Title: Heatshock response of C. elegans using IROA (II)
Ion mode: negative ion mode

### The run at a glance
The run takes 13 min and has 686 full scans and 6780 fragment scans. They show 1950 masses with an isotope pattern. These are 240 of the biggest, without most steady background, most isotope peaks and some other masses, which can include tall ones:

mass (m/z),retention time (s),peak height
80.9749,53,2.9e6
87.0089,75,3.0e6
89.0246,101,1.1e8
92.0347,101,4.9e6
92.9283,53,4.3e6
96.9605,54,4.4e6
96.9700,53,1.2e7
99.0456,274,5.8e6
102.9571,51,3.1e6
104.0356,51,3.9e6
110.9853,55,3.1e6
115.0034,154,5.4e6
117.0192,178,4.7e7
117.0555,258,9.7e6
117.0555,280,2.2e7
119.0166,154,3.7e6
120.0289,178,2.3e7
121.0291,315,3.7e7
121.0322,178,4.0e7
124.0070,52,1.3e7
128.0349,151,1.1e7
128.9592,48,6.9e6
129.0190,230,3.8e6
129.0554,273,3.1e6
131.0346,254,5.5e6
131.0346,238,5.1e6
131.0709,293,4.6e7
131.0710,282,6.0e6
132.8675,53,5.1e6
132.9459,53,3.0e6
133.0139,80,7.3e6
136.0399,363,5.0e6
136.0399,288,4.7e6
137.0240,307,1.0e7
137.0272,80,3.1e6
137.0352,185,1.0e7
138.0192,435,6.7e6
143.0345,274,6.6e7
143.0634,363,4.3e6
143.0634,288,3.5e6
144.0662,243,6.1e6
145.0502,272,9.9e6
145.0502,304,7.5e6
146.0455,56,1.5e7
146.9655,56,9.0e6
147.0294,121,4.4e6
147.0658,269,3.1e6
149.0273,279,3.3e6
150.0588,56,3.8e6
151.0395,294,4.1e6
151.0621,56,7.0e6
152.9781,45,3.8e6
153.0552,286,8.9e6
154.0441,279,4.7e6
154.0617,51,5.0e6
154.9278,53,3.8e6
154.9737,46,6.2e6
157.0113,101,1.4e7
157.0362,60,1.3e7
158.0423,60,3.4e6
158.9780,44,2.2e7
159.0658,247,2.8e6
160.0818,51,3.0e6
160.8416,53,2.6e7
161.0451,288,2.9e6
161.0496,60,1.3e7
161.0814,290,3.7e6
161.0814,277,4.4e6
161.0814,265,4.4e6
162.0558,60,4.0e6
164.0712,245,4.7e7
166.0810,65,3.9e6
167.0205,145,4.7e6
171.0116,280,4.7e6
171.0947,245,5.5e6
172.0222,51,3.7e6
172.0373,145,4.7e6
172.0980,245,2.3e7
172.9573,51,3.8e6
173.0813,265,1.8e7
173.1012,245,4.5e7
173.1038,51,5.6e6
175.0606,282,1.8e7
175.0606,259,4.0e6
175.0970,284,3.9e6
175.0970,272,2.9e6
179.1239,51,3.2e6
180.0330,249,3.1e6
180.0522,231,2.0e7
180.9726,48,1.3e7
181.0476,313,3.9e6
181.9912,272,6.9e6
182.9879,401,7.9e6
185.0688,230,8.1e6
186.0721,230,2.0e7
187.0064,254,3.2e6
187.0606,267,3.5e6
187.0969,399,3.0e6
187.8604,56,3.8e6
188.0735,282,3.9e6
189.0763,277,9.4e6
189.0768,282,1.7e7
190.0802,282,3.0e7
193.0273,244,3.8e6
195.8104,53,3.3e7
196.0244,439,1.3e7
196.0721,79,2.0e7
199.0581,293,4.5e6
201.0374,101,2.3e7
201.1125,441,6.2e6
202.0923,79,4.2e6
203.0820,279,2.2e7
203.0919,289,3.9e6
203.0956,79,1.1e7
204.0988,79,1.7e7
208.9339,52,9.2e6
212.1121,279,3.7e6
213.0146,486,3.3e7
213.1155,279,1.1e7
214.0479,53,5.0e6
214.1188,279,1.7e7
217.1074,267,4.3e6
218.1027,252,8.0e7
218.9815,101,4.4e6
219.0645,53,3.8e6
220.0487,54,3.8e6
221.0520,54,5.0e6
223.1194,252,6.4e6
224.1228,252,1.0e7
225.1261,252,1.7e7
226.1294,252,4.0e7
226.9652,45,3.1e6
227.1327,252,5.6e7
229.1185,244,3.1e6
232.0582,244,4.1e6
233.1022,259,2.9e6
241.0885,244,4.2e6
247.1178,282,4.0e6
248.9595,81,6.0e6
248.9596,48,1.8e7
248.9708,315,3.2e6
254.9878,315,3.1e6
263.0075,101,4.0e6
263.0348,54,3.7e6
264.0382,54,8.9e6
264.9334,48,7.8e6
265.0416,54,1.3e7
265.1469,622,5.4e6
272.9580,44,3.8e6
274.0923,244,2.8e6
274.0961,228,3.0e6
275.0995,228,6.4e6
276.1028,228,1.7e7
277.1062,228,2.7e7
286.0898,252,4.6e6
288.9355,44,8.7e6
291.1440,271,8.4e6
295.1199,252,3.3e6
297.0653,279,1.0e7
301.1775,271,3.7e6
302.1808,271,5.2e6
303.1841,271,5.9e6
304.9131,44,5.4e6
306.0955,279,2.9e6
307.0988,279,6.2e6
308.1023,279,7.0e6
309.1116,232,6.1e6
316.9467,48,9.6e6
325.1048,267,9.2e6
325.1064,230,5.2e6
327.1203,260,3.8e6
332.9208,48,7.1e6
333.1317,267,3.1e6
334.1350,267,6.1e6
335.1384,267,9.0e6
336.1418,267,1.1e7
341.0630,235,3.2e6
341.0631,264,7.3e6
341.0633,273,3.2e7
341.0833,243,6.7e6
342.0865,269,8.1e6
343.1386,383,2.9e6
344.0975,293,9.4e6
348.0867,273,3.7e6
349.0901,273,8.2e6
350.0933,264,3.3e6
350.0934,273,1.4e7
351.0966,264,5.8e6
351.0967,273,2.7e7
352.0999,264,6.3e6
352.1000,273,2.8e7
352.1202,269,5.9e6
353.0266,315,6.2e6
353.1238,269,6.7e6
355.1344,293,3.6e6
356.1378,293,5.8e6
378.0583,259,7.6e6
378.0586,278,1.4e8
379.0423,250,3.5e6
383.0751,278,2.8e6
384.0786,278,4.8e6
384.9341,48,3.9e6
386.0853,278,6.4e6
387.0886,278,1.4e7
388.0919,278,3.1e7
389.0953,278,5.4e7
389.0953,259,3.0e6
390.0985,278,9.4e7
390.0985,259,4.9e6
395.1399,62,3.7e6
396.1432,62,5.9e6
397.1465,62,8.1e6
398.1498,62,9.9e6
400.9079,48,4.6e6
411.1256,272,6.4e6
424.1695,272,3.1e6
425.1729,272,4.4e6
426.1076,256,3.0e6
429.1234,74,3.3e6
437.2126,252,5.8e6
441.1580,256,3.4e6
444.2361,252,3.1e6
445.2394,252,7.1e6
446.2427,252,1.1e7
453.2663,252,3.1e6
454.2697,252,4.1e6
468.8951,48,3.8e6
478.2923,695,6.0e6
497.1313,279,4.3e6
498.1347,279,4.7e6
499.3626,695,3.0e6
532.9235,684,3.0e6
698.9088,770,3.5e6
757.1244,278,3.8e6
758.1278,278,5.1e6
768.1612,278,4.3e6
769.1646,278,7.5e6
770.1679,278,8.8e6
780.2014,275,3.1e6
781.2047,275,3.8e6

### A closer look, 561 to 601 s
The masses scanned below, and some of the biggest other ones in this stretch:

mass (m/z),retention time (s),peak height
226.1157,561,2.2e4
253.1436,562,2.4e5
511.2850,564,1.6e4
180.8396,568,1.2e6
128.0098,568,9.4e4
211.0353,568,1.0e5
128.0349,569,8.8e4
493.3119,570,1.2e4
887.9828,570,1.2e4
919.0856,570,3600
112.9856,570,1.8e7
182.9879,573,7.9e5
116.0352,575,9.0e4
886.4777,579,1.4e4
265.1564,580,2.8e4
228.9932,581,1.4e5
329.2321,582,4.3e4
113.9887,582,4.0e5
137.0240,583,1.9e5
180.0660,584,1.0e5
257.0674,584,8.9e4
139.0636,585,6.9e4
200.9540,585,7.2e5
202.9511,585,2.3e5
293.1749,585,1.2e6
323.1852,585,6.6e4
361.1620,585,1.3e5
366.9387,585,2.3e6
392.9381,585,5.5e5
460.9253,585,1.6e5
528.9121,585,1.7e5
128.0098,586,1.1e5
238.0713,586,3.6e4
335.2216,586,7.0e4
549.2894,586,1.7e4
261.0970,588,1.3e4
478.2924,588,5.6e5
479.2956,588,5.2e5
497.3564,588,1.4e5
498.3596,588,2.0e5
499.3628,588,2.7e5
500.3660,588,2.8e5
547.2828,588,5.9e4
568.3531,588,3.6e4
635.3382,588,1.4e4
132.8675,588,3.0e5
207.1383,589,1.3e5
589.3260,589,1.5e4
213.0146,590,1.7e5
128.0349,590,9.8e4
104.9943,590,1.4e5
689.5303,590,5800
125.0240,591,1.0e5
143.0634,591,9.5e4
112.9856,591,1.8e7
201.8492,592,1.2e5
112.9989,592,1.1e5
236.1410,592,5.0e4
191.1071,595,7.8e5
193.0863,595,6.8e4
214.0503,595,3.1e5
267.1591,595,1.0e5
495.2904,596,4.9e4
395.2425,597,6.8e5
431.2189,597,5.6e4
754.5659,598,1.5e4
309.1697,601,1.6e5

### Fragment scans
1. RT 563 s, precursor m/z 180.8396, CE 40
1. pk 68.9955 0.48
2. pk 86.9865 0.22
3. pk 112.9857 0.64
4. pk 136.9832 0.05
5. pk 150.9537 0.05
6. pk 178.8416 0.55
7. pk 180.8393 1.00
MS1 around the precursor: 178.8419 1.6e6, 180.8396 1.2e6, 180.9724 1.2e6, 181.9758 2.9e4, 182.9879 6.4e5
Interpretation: Likely inorganic or metal-containing ion. (p = 0.80) The spectrum may be mixed.

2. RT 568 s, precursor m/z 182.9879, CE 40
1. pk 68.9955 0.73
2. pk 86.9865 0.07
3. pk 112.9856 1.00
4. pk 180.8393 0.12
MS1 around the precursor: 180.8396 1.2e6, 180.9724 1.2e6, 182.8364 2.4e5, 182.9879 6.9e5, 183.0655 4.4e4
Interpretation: Composition C3HF6O2-; not identified further. (p = 0.92).
Annotated peaks: 68.9955 CF3- | 112.9856 C2F3O2-

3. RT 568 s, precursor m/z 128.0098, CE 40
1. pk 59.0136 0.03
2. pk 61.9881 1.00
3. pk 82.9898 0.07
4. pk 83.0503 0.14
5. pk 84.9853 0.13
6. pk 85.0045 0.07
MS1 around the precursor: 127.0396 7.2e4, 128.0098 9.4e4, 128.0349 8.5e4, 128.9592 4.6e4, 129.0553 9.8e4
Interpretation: Composition C3H2N3O3-; not identified further. (p = 0.98).
Annotated peaks: 85.0045 C2HN2O2-

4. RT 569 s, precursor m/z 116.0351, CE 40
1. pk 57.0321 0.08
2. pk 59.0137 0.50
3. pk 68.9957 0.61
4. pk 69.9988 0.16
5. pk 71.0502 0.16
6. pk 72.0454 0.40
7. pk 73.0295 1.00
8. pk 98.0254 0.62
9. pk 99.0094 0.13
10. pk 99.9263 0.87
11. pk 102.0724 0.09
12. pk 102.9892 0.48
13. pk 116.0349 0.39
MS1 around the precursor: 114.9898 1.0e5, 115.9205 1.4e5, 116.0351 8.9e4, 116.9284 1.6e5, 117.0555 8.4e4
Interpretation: Composition C4H6NO3-; not identified further. (p = 0.93).
Annotated peaks: 59.0137 C2H3O2- | 72.0454 C3H6NO- | 73.0295 C3H5O2- | 98.0254 C4H4NO2- | 99.0094 C4H3O3- | 116.0349 C4H6NO3- precursor

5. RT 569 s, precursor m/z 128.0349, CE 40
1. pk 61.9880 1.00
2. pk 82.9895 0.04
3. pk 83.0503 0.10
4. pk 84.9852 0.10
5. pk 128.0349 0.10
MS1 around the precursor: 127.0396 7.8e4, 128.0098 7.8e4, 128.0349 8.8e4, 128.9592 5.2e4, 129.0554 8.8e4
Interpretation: Composition C5H6NO3-; not identified further. (p = 0.98)

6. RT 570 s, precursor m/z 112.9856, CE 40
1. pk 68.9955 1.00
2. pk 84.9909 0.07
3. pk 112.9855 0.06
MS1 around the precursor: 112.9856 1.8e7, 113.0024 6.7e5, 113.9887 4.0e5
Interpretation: Composition C2F3O2-; not identified further. (p = 0.97). Likely class: Carboxylic acids and derivatives. May be an in-source fragment.
Annotated peaks: 68.9955 CF3- | 84.9909 CF3O- | 112.9855 C2F3O2- precursor

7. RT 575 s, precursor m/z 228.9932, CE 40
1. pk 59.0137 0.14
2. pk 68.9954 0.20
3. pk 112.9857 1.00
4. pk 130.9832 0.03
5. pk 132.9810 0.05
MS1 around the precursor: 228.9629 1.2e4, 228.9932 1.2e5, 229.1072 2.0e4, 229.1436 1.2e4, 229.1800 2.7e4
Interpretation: Composition C4H3F6O4-; not identified further. (p = 0.95). Likely class: Organooxygen compounds.
Annotated peaks: 59.0137 C2H3O2- | 68.9954 CF3- | 112.9857 C2F3O2-

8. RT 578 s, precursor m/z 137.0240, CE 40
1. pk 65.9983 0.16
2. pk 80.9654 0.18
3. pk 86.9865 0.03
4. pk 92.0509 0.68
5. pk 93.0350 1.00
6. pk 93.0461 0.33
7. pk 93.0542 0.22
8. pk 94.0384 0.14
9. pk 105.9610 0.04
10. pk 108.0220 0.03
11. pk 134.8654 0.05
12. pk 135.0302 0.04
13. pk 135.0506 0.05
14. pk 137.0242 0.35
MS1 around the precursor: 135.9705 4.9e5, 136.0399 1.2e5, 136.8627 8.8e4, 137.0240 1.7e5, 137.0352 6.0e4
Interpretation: C7H5O3-; most likely C7H6O3 as [M-H]-. No structure assigned. The spectrum may be mixed.

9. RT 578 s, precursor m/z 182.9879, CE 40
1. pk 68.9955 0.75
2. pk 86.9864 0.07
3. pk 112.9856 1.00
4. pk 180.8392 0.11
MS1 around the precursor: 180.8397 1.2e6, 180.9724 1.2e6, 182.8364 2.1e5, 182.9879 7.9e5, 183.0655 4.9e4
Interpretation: Composition C3HF6O2-; not identified further. (p = 0.99). Likely class: Organooxygen compounds.
Annotated peaks: 68.9955 CF3- | 112.9856 C2F3O2-

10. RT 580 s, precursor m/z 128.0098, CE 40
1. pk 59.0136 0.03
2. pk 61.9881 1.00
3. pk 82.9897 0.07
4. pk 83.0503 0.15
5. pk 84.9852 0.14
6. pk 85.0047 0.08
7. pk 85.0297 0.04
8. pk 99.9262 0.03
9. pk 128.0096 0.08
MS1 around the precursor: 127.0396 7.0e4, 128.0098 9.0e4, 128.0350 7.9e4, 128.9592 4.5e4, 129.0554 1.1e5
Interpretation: Composition C3H2N3O3-; not identified further. (p = 0.98).
Annotated peaks: 85.0047 C2HN2O2- | 128.0096 C3H2N3O3- precursor

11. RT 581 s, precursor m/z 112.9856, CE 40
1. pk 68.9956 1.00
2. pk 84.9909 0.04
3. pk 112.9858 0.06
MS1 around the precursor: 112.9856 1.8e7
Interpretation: Composition C2F3O2-; not identified further. (p = 0.97). Likely class: Carboxylic acids and derivatives. May be an in-source fragment.
Annotated peaks: 68.9956 CF3- | 84.9909 CF3O- | 112.9858 C2F3O2- precursor

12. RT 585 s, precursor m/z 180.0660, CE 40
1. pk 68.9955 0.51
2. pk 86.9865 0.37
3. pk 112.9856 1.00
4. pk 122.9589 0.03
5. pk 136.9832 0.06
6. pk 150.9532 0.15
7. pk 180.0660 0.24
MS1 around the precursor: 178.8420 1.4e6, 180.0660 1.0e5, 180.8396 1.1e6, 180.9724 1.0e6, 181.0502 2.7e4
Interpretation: Best ion formula, uncertain: C9H10NO3-. The spectrum may be mixed.

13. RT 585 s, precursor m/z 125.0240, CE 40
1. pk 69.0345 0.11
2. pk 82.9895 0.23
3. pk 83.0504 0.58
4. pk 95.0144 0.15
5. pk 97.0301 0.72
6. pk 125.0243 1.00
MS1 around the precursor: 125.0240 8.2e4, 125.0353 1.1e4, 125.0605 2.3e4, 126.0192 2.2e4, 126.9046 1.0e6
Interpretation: C6H5O3-; most likely C6H6O3 as [M-H]-. No structure assigned. (p = 1.00).
Structure candidates for C6H6O3 [M-H]-, most likely first: 5-Hydroxymethyl-2-furancarboxaldehyde, O=Cc1ccc(CO)o1 14% | 3-hydroxy-4-methylfuran-2-carbaldehyde, Cc1coc(C=O)c1O 6% | Hydroxyquinol, Oc1ccc(O)c(O)c1 5% | Levoglucosenone, O=C1C=CC2COC1O2 5% | O=Cc1cc(CO)co1 5% | not listed 65%
Annotated peaks: 69.0345 C4H5O- | 95.0144 C5H3O2- | 97.0301 C5H5O2- | 125.0243 C6H5O3- precursor

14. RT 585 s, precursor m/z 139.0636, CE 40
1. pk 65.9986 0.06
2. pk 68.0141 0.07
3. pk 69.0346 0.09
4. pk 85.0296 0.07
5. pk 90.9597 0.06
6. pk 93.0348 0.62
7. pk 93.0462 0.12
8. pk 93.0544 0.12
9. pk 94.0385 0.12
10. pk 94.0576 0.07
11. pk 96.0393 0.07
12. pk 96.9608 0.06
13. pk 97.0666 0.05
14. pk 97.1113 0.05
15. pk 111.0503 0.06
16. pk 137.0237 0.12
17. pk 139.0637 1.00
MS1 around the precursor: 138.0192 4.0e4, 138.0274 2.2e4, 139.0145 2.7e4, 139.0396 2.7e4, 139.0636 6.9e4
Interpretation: No confident formula. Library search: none. The spectrum may be mixed.

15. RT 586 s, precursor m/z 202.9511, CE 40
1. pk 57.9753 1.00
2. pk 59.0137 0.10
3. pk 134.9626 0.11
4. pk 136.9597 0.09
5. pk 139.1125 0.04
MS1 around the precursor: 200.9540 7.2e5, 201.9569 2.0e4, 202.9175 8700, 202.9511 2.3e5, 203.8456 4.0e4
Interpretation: Likely inorganic or metal-containing ion. (p = 0.80)

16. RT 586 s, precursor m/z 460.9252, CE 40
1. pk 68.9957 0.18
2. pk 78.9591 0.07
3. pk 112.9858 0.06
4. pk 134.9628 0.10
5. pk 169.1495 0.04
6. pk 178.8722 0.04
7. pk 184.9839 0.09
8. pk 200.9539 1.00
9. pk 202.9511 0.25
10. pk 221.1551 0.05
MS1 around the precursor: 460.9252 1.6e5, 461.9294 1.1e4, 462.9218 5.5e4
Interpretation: Likely inorganic or metal-containing ion. (p = 0.80)

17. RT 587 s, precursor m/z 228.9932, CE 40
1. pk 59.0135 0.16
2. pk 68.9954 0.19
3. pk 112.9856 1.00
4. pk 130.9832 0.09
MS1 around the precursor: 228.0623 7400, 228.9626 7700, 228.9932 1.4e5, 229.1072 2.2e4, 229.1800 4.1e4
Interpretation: Composition C4H3F6O4-; not identified further. (p = 0.95). Likely class: Organooxygen compounds.
Annotated peaks: 59.0135 C2H3O2- | 68.9954 CF3- | 112.9856 C2F3O2-

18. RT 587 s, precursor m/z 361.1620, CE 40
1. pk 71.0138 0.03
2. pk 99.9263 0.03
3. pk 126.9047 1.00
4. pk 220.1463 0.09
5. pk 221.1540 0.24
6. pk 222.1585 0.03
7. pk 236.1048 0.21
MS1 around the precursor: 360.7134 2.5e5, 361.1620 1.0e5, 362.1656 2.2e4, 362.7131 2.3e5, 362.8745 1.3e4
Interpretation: Composition C18H26NaO6-; not identified further. This ion alone may not settle the call. Much of the strong signal is not assigned to this ion. The spectrum may be mixed.

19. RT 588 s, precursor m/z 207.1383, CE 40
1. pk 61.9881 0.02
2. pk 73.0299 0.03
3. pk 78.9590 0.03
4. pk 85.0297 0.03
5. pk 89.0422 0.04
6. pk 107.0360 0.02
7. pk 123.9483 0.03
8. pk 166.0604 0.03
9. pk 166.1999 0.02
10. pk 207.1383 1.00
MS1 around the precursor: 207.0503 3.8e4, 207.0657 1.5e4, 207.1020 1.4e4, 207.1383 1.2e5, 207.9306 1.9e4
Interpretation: Best ion formula, uncertain: C13H19O2-.

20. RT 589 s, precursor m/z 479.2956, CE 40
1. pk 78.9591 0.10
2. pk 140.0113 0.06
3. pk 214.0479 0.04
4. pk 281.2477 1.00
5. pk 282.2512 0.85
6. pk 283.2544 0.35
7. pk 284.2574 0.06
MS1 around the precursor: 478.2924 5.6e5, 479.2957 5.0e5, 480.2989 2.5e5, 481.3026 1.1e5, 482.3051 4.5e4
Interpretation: Composition C23H45NO7P-; not identified further. The selected precursor is its M+1 isotope peak.

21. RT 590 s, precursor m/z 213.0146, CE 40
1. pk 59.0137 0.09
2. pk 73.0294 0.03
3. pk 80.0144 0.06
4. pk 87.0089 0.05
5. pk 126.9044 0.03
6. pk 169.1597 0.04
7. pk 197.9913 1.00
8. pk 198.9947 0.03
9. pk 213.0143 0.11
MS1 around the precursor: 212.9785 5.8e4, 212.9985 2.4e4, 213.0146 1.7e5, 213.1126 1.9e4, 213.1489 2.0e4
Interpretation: C7H5N2O6-; most likely C7H6N2O6 as [M-H]-. No structure assigned. (p = 0.93).
Structure candidates for C7H6N2O6 [M-H]-, most likely first: 2-Methoxy-4,6-dinitrophenol, COc1cc([N+](=O)[O-])cc([N+](=O)[O-])c1O 10% | 3,5-dinitroguaiacol, COc1c(O)cc([N+](=O)[O-])cc1[N+](=O)[O-] 6% | 2-methoxy-3,4-dinitrophenol, COc1c(O)ccc([N+](=O)[O-])c1[N+](=O)[O-] 4% | not listed 80%
Annotated peaks: 80.0144 C4H2NO- | 87.0089 C3H3O3- | 213.0143 C7H5N2O6- precursor

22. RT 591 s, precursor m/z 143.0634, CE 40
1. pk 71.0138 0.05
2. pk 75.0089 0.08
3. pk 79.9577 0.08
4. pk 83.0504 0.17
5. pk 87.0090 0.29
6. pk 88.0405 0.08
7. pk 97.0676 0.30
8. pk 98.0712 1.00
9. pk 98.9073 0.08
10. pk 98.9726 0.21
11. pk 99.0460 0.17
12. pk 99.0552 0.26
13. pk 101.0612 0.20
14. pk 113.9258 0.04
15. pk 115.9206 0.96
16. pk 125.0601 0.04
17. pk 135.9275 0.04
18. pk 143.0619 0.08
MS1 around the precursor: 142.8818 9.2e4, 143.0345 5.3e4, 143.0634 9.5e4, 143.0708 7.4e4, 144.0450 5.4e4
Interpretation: No confident formula. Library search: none. The spectrum may be mixed.

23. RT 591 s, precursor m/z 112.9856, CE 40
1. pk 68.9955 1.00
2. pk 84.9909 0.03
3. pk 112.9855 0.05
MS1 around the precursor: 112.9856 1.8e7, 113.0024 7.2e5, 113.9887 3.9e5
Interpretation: Composition C2F3O2-; not identified further. (p = 0.97). Likely class: Carboxylic acids and derivatives. May be an in-source fragment.
Annotated peaks: 68.9955 CF3- | 112.9855 C2F3O2- precursor

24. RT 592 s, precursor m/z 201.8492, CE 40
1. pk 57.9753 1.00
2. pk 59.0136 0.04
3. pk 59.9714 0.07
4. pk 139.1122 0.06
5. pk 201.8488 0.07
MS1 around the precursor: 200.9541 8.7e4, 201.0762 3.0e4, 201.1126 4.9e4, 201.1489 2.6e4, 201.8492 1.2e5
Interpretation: Likely inorganic or metal-containing ion. (p = 0.80) The spectrum may be mixed.

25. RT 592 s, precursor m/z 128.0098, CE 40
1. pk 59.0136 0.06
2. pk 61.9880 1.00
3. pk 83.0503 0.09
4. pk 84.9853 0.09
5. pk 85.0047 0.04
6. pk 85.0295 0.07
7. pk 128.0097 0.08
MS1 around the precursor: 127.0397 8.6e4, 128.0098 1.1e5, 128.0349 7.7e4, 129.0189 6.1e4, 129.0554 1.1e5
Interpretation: Composition C3H2N3O3-; not identified further. (p = 0.98)

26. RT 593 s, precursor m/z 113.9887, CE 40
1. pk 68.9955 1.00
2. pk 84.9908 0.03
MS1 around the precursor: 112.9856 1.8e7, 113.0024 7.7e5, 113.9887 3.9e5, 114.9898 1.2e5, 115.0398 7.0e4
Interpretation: [M-H]- of C2HF3O2, probably Trifluoroacetic acid, O=C(O)C(F)(F)F. The selected precursor is its M+1 isotope peak. (p = 0.77)

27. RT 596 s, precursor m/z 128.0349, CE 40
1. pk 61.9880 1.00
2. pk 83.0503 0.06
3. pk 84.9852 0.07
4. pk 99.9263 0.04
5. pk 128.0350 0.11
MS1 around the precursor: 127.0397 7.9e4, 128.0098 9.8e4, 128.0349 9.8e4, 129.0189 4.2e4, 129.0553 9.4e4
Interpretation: Composition C5H6NO3-; not identified further. (p = 0.98)

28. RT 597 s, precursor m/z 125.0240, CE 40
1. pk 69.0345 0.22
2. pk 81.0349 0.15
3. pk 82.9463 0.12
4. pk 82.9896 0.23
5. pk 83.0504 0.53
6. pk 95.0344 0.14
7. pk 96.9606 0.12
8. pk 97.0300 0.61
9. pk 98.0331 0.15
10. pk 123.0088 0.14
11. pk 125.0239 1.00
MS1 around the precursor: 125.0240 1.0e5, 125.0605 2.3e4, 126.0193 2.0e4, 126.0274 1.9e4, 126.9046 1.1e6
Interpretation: C6H5O3-; most likely C6H6O3 as [M-H]-. No structure assigned.

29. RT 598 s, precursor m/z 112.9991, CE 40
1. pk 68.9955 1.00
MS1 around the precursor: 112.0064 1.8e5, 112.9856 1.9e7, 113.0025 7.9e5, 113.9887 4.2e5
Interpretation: Best ion formula, uncertain: C3HN2O3-. A better scan would help confirm this. Much of the strong signal is not assigned to this ion. The spectrum may be mixed.

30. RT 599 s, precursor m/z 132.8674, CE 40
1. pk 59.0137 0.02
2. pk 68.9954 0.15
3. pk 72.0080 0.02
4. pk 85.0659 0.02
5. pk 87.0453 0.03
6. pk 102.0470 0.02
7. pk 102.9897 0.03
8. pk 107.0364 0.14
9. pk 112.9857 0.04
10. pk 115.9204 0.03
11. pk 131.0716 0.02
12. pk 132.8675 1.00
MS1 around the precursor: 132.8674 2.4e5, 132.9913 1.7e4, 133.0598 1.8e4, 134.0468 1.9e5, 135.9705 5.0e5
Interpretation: No confident formula. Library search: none.

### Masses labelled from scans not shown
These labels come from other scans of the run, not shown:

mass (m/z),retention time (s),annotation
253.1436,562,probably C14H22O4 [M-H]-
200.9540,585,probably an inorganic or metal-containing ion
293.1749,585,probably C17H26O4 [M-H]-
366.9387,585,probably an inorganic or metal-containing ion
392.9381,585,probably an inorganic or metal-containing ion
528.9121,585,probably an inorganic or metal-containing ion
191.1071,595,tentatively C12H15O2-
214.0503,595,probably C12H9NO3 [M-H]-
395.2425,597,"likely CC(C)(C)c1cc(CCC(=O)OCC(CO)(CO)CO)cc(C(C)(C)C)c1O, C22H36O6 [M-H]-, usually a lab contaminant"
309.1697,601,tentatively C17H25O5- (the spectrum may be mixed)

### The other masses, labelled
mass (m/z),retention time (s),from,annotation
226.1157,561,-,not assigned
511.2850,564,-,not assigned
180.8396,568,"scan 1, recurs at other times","probably an inorganic or metal-containing ion (perhaps background, or a peak's tail)"
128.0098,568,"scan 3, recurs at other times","C3H2N3O3- (perhaps background, or a peak's tail)"
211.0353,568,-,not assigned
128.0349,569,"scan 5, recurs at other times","C5H6NO3- (perhaps background, or a peak's tail)"
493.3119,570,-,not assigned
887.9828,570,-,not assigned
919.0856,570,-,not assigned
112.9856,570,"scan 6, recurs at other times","C2F3O2- (perhaps background, or a peak's tail)"
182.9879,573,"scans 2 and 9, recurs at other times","C3HF6O2- (perhaps background, or a peak's tail)"
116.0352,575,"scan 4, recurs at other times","C4H6NO3- (perhaps background, or a peak's tail)"
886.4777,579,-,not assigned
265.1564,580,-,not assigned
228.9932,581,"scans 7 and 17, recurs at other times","C4H3F6O4- (perhaps background, or a peak's tail)"
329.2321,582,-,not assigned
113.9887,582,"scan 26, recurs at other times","perhaps an isotope peak of C2F3O2- (perhaps background, or a peak's tail)"
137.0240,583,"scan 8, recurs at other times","probably C7H6O3 [M-H]- (the spectrum may be mixed) (perhaps background, or a peak's tail)"
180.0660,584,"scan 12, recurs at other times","tentatively C9H10NO3- (the spectrum may be mixed) (perhaps background, or a peak's tail)"
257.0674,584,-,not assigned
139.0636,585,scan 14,not assigned
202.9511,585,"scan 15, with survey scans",probably an isotope peak of 200.9540
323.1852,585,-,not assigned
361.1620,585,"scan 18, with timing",probably [M-H+HCOONa]- of the molecule that gives 293.1749 (C17H26O4)
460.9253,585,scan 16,probably an inorganic or metal-containing ion
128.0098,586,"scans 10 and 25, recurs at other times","C3H2N3O3- (perhaps background, or a peak's tail)"
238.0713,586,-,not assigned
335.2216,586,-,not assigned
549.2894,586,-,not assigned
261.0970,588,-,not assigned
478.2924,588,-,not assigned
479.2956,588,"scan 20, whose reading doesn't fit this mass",not assigned
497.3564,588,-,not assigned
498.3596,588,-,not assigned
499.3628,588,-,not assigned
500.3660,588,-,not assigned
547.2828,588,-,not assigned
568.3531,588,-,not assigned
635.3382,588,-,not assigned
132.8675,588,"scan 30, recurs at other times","not assigned (perhaps background, or a peak's tail)"
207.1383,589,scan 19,tentatively C13H19O2-
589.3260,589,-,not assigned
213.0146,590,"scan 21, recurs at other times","probably C7H6N2O6 [M-H]- (perhaps background, or a peak's tail)"
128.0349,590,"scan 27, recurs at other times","C5H6NO3- (perhaps background, or a peak's tail)"
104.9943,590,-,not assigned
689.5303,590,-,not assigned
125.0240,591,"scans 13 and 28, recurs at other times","probably C6H6O3 [M-H]- (perhaps background, or a peak's tail)"
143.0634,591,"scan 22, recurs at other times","not assigned (perhaps background, or a peak's tail)"
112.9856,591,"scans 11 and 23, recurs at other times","C2F3O2- (perhaps background, or a peak's tail)"
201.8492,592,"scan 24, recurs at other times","probably an inorganic or metal-containing ion (perhaps background, or a peak's tail)"
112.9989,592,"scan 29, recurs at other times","tentatively C3HN2O3- (the spectrum may be mixed) (perhaps background, or a peak's tail)"
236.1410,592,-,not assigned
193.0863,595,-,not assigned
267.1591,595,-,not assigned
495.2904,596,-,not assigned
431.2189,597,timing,"probably [M+Cl]- of the molecule that gives 395.2425 (C22H36O6), usually a lab contaminant"
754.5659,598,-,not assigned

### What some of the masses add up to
- At 585 s, 2 masses probably come from one molecule, C17H26O4: 293.1749 [M-H]- and 361.1620 [M-H+HCOONa]-.
- At 597 s, 2 masses probably come from one molecule, likely CC(C)(C)c1cc(CCC(=O)OCC(CO)(CO)CO)cc(C(C)(C)C)c1O (C22H36O6), usually a lab contaminant: 395.2425 [M-H]- and 431.2189 [M+Cl]-.